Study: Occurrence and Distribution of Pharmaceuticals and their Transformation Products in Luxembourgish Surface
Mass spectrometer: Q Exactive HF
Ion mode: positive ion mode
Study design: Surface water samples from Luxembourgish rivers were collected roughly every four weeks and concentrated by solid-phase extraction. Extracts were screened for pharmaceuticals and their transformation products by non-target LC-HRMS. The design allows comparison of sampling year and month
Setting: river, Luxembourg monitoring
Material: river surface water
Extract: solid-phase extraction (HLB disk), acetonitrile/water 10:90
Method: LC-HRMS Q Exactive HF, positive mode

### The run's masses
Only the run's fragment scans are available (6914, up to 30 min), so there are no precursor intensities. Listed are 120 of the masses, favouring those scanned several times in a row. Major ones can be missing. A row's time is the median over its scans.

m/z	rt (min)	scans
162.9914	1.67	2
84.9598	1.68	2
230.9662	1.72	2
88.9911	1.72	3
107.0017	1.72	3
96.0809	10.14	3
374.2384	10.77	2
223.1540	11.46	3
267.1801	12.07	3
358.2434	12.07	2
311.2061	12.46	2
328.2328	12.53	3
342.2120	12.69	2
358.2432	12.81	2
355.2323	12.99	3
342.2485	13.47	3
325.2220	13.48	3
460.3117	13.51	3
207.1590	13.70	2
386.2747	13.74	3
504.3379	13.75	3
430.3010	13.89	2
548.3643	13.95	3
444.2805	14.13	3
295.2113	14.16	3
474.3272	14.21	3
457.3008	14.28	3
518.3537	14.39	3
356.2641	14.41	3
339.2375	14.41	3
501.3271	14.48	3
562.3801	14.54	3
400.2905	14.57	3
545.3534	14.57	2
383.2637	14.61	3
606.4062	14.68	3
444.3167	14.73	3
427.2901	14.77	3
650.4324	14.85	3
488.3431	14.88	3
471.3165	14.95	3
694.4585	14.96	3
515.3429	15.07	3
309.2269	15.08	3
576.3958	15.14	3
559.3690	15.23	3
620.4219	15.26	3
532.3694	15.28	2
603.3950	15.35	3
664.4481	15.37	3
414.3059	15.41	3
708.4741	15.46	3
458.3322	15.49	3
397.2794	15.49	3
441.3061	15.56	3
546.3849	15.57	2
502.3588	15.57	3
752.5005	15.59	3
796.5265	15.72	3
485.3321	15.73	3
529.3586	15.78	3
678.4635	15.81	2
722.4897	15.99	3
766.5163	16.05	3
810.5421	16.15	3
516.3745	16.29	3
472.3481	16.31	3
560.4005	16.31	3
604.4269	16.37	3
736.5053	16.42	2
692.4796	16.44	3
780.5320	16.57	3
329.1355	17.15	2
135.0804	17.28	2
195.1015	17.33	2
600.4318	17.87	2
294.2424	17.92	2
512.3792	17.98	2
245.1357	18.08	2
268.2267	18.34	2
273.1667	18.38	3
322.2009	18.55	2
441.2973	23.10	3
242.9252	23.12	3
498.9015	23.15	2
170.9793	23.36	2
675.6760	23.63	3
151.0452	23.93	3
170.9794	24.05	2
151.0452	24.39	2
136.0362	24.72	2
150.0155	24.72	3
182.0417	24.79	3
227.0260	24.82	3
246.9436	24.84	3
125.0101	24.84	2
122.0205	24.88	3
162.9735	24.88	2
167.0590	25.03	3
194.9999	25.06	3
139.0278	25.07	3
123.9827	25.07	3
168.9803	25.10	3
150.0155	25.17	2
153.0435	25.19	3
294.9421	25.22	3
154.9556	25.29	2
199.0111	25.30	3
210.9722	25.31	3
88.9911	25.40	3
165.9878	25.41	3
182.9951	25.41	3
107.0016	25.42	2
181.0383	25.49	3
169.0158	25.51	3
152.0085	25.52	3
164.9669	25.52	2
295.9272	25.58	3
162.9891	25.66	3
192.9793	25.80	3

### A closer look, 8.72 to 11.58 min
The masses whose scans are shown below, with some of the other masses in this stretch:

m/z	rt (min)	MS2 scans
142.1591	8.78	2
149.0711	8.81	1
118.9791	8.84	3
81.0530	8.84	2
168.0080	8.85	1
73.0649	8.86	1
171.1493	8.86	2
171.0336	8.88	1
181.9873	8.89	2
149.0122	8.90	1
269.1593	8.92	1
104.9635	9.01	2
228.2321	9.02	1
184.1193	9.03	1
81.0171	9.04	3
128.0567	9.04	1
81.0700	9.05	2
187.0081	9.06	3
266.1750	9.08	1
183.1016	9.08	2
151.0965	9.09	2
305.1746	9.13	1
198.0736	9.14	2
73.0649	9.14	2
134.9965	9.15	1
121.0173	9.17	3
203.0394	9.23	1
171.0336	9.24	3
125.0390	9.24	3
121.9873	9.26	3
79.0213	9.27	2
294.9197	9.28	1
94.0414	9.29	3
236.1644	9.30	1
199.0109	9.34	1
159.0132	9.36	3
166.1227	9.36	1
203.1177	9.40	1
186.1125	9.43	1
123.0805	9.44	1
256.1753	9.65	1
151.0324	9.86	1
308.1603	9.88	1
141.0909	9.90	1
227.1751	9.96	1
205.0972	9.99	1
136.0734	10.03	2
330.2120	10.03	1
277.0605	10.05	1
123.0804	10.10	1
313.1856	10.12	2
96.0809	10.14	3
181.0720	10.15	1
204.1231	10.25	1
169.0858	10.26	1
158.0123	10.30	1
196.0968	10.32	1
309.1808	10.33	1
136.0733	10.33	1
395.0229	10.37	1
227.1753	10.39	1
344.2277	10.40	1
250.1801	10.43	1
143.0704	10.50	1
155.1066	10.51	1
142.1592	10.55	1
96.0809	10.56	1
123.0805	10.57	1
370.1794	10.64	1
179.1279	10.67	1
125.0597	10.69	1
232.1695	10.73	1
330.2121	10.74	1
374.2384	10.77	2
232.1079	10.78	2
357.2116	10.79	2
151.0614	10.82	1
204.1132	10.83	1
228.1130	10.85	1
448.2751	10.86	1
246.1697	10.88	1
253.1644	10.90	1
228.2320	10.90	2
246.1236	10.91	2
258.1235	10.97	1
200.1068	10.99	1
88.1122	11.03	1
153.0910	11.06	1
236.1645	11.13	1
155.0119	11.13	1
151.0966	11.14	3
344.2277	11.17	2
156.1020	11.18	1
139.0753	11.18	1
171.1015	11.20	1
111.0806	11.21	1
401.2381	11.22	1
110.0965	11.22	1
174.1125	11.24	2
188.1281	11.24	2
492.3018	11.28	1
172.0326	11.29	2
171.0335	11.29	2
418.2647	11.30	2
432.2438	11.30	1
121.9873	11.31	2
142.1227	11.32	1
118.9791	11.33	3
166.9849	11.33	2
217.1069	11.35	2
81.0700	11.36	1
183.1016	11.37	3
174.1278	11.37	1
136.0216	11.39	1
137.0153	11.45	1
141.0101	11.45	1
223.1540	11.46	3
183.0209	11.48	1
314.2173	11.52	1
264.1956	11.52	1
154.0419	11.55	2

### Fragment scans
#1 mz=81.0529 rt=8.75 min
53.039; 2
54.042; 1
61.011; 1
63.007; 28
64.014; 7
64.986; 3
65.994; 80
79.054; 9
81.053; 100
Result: Tentative composition C5H6N+. The selected precursor is its M+1 isotope peak.

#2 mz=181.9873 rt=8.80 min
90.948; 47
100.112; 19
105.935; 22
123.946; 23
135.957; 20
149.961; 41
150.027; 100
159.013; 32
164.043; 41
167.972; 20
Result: Reads as inorganic or metal-containing ion.

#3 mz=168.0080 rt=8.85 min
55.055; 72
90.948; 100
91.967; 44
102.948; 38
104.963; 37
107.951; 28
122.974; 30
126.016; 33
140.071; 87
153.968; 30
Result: Reads as inorganic or metal-containing ion. This scan alone may not settle the call.

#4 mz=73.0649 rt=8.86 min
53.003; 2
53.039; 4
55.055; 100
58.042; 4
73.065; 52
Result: C4H9O+; most likely C4H8O as [M+H]+. No structure assigned. Class: Organooxygen compounds.
Fragment ions:
- 55.055 C4H7+ (loss of H2O)
- 73.065 C4H9O+ precursor
Possible structures for C4H8O [M+H]+ (probability):
- 0.47 Butanone, CCC(C)=O
- 0.11 2-methylpropanal, CC(C)C=O
- 0.42 none of these

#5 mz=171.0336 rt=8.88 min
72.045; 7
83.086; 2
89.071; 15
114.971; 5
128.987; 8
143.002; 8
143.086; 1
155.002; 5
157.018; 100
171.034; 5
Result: Likely calcium adduct ion: CaC7H10NNa+.

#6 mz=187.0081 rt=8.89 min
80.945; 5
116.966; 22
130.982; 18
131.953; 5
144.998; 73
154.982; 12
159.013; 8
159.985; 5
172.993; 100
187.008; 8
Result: Neutral losses: CH4O to 154.982, C2H2O to 144.998.

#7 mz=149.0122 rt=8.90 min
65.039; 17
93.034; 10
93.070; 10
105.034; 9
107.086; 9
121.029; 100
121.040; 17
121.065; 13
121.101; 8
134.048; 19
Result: No confident match or formula.

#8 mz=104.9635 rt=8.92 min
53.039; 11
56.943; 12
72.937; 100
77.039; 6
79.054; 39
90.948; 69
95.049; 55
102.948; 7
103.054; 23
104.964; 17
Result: Likely iron adduct ion: FeCH5O2+.

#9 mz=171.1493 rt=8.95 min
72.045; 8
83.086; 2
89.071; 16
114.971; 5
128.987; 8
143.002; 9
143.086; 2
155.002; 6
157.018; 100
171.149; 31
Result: Tentative composition C9H19N2O+. Much of the strong signal is not assigned to this ion.

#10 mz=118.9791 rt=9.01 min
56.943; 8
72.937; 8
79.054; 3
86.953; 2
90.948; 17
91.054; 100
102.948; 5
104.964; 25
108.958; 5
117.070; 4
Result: Neutral losses: C2H4 to 90.948.

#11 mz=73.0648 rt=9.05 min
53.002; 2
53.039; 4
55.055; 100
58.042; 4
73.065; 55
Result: C4H9O+; most likely C4H8O as [M+H]+. No structure assigned. Class: Organooxygen compounds.
Fragment ions:
- 55.055 C4H7+ (loss of H2O)
- 73.065 C4H9O+ precursor
Possible structures for C4H8O [M+H]+ (probability):
- 0.47 Butanone, CCC(C)=O
- 0.11 2-methylpropanal, CC(C)C=O
- 0.42 none of these

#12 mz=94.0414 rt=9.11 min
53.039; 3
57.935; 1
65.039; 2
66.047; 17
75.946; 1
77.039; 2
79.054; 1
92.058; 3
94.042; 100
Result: Neutral losses: CO to 66.047. By mass alone: 77.039 C6H5+, 65.039 C5H5+, 53.039 C4H5+.

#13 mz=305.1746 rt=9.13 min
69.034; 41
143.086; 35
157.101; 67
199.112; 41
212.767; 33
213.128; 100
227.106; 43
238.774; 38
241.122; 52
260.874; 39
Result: Tentative composition C18H25O4+.
Fragment ions:
- 69.034 C4H5O+
- 143.086 C11H11+
- 157.101 C12H13+
- 199.112 C14H15O+
- 213.128 C15H17O+ (loss of C3H8O3)
- 241.122 C16H17O2+
Possible structures for C18H24O4 [M+H]+ (probability):
- 0.15 COC(=O)C(C(=O)OC)=C1C=C2C=C(C)CCC2C(C)(C)C1
- 0.06 COC(=O)CCCc1cc(C)c(OC)c(C)c1C=CC(C)=O
- 0.04 CCCCc1cc(C)c2c(c1)CC(C(=O)OC)(C(=O)OC)C2
- 0.75 none of these

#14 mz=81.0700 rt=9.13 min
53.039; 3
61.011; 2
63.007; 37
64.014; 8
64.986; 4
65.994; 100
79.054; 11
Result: Ion formula C6H9+; adduct and structure open. May be an in-source fragment.

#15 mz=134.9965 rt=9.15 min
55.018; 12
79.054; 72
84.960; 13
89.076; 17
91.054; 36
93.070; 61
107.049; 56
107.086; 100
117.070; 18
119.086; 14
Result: By mass alone: 55.018 C3H3O+.

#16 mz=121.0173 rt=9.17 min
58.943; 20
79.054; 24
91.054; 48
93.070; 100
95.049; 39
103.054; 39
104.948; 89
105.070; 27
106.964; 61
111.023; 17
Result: Unassigned.

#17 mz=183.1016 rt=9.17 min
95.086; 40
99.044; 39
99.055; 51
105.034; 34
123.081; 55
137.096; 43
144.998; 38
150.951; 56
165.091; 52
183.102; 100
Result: Ion formula C10H15O3+; adduct and structure open. This scan alone may not settle the call.
Fragment ions:
- 95.086 C7H11+ (loss of C3H4O3)
- 99.044 C5H7O2+ (loss of C5H8O)
- 105.034 C7H5O+
- 123.081 C8H11O+ (loss of C2H4O2)
- 137.096 C9H13O+ (loss of CH2O2)
- 165.091 C10H13O2+ (loss of H2O)
- 183.102 C10H15O3+ precursor

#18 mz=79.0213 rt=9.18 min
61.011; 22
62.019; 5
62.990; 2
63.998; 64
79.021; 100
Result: [M+H]+ of C2H6OS: Dimethyl sulfoxide, C[S+](C)[O-].
Fragment ions:
- 61.011 C2H5S+ (loss of H2O)
- 79.021 C2H7OS+ precursor
Possible structures for C2H6OS [M+H]+ (probability):
- 0.90 Dimethyl sulfoxide, C[S+](C)[O-]
- 0.10 none of these

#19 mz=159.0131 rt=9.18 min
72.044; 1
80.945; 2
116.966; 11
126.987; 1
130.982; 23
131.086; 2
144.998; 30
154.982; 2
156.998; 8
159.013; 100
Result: Neutral losses: C2H4 to 130.982, C3H6 to 116.966.

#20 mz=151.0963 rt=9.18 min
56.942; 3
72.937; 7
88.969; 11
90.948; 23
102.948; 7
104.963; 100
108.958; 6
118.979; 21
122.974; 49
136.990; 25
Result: C6H15O4+; most likely C6H14O4 as [M+H]+. No structure assigned. Much of the strong signal is not assigned to this ion.

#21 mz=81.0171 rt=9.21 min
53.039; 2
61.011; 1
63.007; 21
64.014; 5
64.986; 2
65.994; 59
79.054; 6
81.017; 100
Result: Neutral losses: H2O to 63.007.

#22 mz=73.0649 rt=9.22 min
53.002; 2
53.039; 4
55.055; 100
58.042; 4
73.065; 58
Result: C4H9O+; most likely C4H8O as [M+H]+. No structure assigned. Class: Organooxygen compounds.
Fragment ions:
- 55.055 C4H7+ (loss of H2O)
- 73.065 C4H9O+ precursor
Possible structures for C4H8O [M+H]+ (probability):
- 0.47 Butanone, CCC(C)=O
- 0.11 2-methylpropanal, CC(C)C=O
- 0.42 none of these

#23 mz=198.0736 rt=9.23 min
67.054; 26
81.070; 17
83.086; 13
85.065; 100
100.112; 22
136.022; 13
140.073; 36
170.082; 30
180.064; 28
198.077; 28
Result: C9H12NO4+; most likely C9H11NO4 as [M+H]+. No structure assigned.
Fragment ions:
- 67.054 C5H7+
- 81.070 C6H9+
- 83.086 C6H11+
- 85.065 C5H9O+
- 170.082 C8H12NO3+ (loss of CO)
- 198.077 C9H12NO4+ precursor

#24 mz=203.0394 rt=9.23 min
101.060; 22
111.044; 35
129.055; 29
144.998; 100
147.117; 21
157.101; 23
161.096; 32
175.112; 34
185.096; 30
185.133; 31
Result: By mass alone: 111.044 C6H7O2+, 101.060 C5H9O2+.

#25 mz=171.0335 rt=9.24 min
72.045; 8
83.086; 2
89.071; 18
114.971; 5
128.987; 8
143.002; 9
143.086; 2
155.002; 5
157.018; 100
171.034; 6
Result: Likely calcium adduct ion: CaC7H10NNa+.

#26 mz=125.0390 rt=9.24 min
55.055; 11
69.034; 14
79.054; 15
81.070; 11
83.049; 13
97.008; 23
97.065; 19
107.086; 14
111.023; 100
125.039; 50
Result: Neutral losses: C2H4 to 97.008.

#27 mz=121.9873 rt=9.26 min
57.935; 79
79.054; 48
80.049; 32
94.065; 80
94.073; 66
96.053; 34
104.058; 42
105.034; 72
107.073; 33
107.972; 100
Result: Unassigned.

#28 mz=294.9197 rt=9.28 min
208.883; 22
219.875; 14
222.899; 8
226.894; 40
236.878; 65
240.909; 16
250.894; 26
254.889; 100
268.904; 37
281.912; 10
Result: Reads as inorganic or metal-containing ion.

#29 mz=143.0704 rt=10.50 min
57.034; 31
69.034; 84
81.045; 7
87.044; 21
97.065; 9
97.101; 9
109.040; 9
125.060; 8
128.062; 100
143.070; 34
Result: Ion formula C7H11O3+; adduct and structure open.
Fragment ions:
- 57.034 C3H5O+ (loss of C4H6O2)
- 69.034 C4H5O+ (loss of C3H6O2)
- 87.044 C4H7O2+ (loss of C3H4O)
- 97.065 C6H9O+ (loss of CH2O2)
- 125.060 C7H9O2+ (loss of H2O)
- 143.070 C7H11O3+ precursor
Possible structures for C7H10O3 [M+H]+ (probability):
- 0.16 Glycidyl methacrylate, C=C(C)C(=O)OCC1CO1
- 0.03 4-hydroxybut-2-ynyl propanoate, CCC(=O)OCC#CCO
- 0.81 none of these

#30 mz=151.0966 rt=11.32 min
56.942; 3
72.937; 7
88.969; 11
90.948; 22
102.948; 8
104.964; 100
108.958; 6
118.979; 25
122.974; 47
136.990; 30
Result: C6H15O4+; most likely C6H14O4 as [M+H]+. No structure assigned. Much of the strong signal is not assigned to this ion.

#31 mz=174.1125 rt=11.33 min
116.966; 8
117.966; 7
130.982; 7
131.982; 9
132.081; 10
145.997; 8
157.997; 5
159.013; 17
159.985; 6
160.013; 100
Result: Tentative composition C8H16NO3+. This spectrum alone may not be enough to confirm it.

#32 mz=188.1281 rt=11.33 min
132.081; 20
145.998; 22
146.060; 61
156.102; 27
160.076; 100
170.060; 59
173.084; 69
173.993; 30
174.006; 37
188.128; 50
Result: Ion formula C9H18NO3+; adduct and structure open. This scan alone may not settle the call.

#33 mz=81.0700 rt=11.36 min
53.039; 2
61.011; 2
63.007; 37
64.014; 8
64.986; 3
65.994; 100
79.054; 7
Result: Tentative composition C6H9+. May be an in-source fragment.

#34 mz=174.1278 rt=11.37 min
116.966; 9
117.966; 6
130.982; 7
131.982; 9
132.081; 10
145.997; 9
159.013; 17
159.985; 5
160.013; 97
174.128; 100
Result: Tentative composition C12H16N+. This ion alone may not settle the call.

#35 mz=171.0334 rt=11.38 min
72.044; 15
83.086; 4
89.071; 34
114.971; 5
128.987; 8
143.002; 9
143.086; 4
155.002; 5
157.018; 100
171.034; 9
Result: Likely calcium adduct ion: CaC7H10NNa+.

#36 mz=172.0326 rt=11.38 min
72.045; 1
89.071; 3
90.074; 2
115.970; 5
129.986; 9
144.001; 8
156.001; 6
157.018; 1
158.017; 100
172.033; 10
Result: Reads as metal adduct ion.

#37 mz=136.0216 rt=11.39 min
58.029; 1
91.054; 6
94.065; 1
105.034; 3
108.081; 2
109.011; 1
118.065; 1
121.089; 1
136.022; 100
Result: Tentative composition C7H6NS+.

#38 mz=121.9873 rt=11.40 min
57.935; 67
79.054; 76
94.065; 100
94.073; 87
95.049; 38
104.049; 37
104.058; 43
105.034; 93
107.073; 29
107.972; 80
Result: Unknown.

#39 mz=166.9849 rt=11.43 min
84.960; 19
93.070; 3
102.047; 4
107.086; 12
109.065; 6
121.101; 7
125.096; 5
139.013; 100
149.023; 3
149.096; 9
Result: No annotation.

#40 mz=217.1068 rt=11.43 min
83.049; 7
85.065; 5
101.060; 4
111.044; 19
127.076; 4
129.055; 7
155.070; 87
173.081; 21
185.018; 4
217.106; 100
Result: Tentatively Lactone G (AA-DEG), O=C1CCCCC(=O)OCCOCCO1 or a related isomer (C10H16O5, [M+H]+).
Fragment ions:
- 83.049 C5H7O+
- 85.065 C5H9O+
- 101.060 C5H9O2+
- 111.044 C6H7O2+
- 127.076 C7H11O2+ (loss of C3H6O3)
- 129.055 C6H9O3+ (loss of C4H8O2)
- 155.070 C8H11O3+ (loss of C2H6O2)
- 173.081 C8H13O4+ (loss of C2H4O)
- 217.106 C10H17O5+ precursor
Possible structures for C10H16O5 [M+H]+ (probability):
- 0.46 Lactone G (AA-DEG), O=C1CCCCC(=O)OCCOCCO1
- 0.54 none of these

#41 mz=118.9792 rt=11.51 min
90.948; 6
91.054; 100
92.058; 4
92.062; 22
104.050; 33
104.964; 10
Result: Not annotated.

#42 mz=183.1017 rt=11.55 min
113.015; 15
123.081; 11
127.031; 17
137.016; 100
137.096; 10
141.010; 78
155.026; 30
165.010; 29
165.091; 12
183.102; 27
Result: C10H15O3+; most likely C10H14O3 as [M+H]+. No structure assigned. Much of the strong signal is not assigned to this ion.

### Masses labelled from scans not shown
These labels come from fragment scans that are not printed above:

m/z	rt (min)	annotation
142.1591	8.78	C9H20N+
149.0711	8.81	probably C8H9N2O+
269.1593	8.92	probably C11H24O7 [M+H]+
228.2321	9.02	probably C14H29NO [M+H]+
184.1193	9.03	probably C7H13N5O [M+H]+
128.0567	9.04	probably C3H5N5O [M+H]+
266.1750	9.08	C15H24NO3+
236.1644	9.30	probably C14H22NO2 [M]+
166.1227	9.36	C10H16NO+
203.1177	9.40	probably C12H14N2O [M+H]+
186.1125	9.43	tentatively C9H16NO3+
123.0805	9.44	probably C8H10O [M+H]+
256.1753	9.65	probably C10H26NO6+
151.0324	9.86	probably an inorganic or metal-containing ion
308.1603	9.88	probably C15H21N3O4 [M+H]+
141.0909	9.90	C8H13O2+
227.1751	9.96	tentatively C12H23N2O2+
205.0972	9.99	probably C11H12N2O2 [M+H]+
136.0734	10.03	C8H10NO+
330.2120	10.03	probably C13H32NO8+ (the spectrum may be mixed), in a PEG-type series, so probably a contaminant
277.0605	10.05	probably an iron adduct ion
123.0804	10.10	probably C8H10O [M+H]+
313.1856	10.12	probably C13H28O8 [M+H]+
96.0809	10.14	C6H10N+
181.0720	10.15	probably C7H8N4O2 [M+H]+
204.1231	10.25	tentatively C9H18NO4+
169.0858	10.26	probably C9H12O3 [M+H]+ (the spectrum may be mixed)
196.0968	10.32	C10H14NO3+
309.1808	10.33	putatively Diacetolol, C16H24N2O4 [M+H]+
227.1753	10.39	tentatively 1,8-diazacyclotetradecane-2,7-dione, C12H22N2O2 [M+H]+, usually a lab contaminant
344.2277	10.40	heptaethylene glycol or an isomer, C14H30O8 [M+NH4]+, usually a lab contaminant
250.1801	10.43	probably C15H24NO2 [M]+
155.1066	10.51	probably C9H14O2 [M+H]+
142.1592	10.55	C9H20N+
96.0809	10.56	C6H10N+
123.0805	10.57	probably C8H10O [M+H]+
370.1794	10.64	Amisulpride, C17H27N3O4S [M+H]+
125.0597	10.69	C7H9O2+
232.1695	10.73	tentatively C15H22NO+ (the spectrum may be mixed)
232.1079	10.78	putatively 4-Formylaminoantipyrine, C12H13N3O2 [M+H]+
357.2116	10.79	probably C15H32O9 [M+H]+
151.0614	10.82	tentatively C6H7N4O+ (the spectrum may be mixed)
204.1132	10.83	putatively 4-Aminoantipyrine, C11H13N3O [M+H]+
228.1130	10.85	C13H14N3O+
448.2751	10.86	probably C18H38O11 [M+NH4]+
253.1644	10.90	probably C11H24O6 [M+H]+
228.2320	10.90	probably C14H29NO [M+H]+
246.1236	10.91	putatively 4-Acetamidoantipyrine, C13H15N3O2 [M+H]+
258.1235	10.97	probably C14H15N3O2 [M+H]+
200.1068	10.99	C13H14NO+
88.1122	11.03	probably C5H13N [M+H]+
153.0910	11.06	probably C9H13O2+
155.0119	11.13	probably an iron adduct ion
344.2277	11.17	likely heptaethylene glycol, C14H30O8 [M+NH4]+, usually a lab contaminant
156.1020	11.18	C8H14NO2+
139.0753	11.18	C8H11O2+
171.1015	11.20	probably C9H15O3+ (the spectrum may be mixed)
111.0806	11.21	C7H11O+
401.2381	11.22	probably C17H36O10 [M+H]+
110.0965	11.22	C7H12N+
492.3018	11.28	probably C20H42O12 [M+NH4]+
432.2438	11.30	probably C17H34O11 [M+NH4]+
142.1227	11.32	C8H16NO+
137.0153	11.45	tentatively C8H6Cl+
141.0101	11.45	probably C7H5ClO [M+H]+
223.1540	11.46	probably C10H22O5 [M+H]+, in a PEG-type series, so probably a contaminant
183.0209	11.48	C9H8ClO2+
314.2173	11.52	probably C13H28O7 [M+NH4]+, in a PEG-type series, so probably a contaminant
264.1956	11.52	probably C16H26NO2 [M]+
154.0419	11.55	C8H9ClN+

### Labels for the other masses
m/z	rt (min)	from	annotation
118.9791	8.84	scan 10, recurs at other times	unknown (perhaps background, or a peak's tail)
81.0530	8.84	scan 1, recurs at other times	perhaps an isotope peak of C5H6N+ (perhaps background, or a peak's tail)
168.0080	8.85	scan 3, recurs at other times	probably an inorganic or metal-containing ion (perhaps background, or a peak's tail)
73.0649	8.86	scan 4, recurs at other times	probably C4H8O [M+H]+ (perhaps background, or a peak's tail)
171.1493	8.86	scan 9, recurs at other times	tentatively C9H19N2O+ (the spectrum may be mixed) (perhaps background, or a peak's tail)
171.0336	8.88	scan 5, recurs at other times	probably a calcium adduct ion (perhaps background, or a peak's tail)
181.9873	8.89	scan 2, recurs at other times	probably an inorganic or metal-containing ion (perhaps background, or a peak's tail)
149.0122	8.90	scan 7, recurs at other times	unknown (perhaps background, or a peak's tail)
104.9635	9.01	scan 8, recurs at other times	probably an iron adduct ion (perhaps background, or a peak's tail)
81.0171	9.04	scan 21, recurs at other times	unknown (perhaps background, or a peak's tail)
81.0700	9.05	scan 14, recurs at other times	probably C6H9+ (perhaps background, or a peak's tail)
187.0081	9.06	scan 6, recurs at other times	unknown (perhaps background, or a peak's tail)
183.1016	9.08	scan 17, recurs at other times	probably C10H15O3+ (perhaps background, or a peak's tail)
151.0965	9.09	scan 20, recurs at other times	probably C6H14O4 [M+H]+ (the spectrum may be mixed) (perhaps background, or a peak's tail)
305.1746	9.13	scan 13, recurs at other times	tentatively C18H25O4+ (perhaps background, or a peak's tail)
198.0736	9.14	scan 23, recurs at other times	probably C9H11NO4 [M+H]+ (perhaps background, or a peak's tail)
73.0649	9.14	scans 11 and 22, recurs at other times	probably C4H8O [M+H]+ (perhaps background, or a peak's tail)
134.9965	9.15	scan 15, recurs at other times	unknown (perhaps background, or a peak's tail)
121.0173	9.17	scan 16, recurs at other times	unknown (perhaps background, or a peak's tail)
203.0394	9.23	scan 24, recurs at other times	unknown (perhaps background, or a peak's tail)
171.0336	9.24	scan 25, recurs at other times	probably a calcium adduct ion (perhaps background, or a peak's tail)
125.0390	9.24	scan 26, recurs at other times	unknown (perhaps background, or a peak's tail)
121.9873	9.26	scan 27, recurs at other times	unknown (perhaps background, or a peak's tail)
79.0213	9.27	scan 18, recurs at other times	Dimethyl sulfoxide, C2H6OS [M+H]+, usually a lab contaminant (perhaps background, or a peak's tail)
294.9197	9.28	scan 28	probably an inorganic or metal-containing ion
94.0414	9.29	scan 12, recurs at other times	unknown (perhaps background, or a peak's tail)
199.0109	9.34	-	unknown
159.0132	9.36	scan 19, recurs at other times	unknown (perhaps background, or a peak's tail)
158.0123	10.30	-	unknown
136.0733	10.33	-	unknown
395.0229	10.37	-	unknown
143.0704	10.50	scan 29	C7H11O3+
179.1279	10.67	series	likely a PEG-type polymer or detergent, in a series with steps of C2H4O
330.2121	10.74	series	likely a PEG-type polymer or detergent, in a series with steps of C2H4O
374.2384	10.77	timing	probably [M+NH4]+ of the molecule that gives 357.2116 (C15H32O9)
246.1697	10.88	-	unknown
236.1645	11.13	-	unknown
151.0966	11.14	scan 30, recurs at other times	probably C6H14O4 [M+H]+ (the spectrum may be mixed) (perhaps background, or a peak's tail)
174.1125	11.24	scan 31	tentatively C8H16NO3+
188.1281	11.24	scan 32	probably C9H18NO3+
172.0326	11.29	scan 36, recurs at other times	probably a metal adduct ion (perhaps background, or a peak's tail)
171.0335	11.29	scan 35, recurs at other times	probably a calcium adduct ion (perhaps background, or a peak's tail)
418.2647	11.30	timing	probably [M+NH4]+ of the molecule that gives 401.2381 (C17H36O10)
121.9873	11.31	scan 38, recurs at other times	unknown (perhaps background, or a peak's tail)
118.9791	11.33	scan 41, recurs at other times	unknown (perhaps background, or a peak's tail)
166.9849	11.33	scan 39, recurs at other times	unknown (perhaps background, or a peak's tail)
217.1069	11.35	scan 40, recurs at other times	tentatively Lactone G (AA-DEG) or an isomer, C10H16O5 [M+H]+, usually a lab contaminant (perhaps background, or a peak's tail)
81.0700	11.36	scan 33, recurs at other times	tentatively C6H9+ (perhaps background, or a peak's tail)
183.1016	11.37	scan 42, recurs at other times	probably C10H14O3 [M+H]+ (the spectrum may be mixed) (perhaps background, or a peak's tail)
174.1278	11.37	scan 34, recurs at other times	tentatively C12H16N+ (perhaps background, or a peak's tail)
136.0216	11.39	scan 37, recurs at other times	tentatively C7H6NS+ (perhaps background, or a peak's tail)

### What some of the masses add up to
- At 10.79 min, 2 masses probably come from one molecule, C15H32O9: 357.2116 [M+H]+ and 374.2384 [M+NH4]+.
- At 11.22 min, 2 masses probably come from one molecule, C17H36O10: 401.2381 [M+H]+ and 418.2647 [M+NH4]+.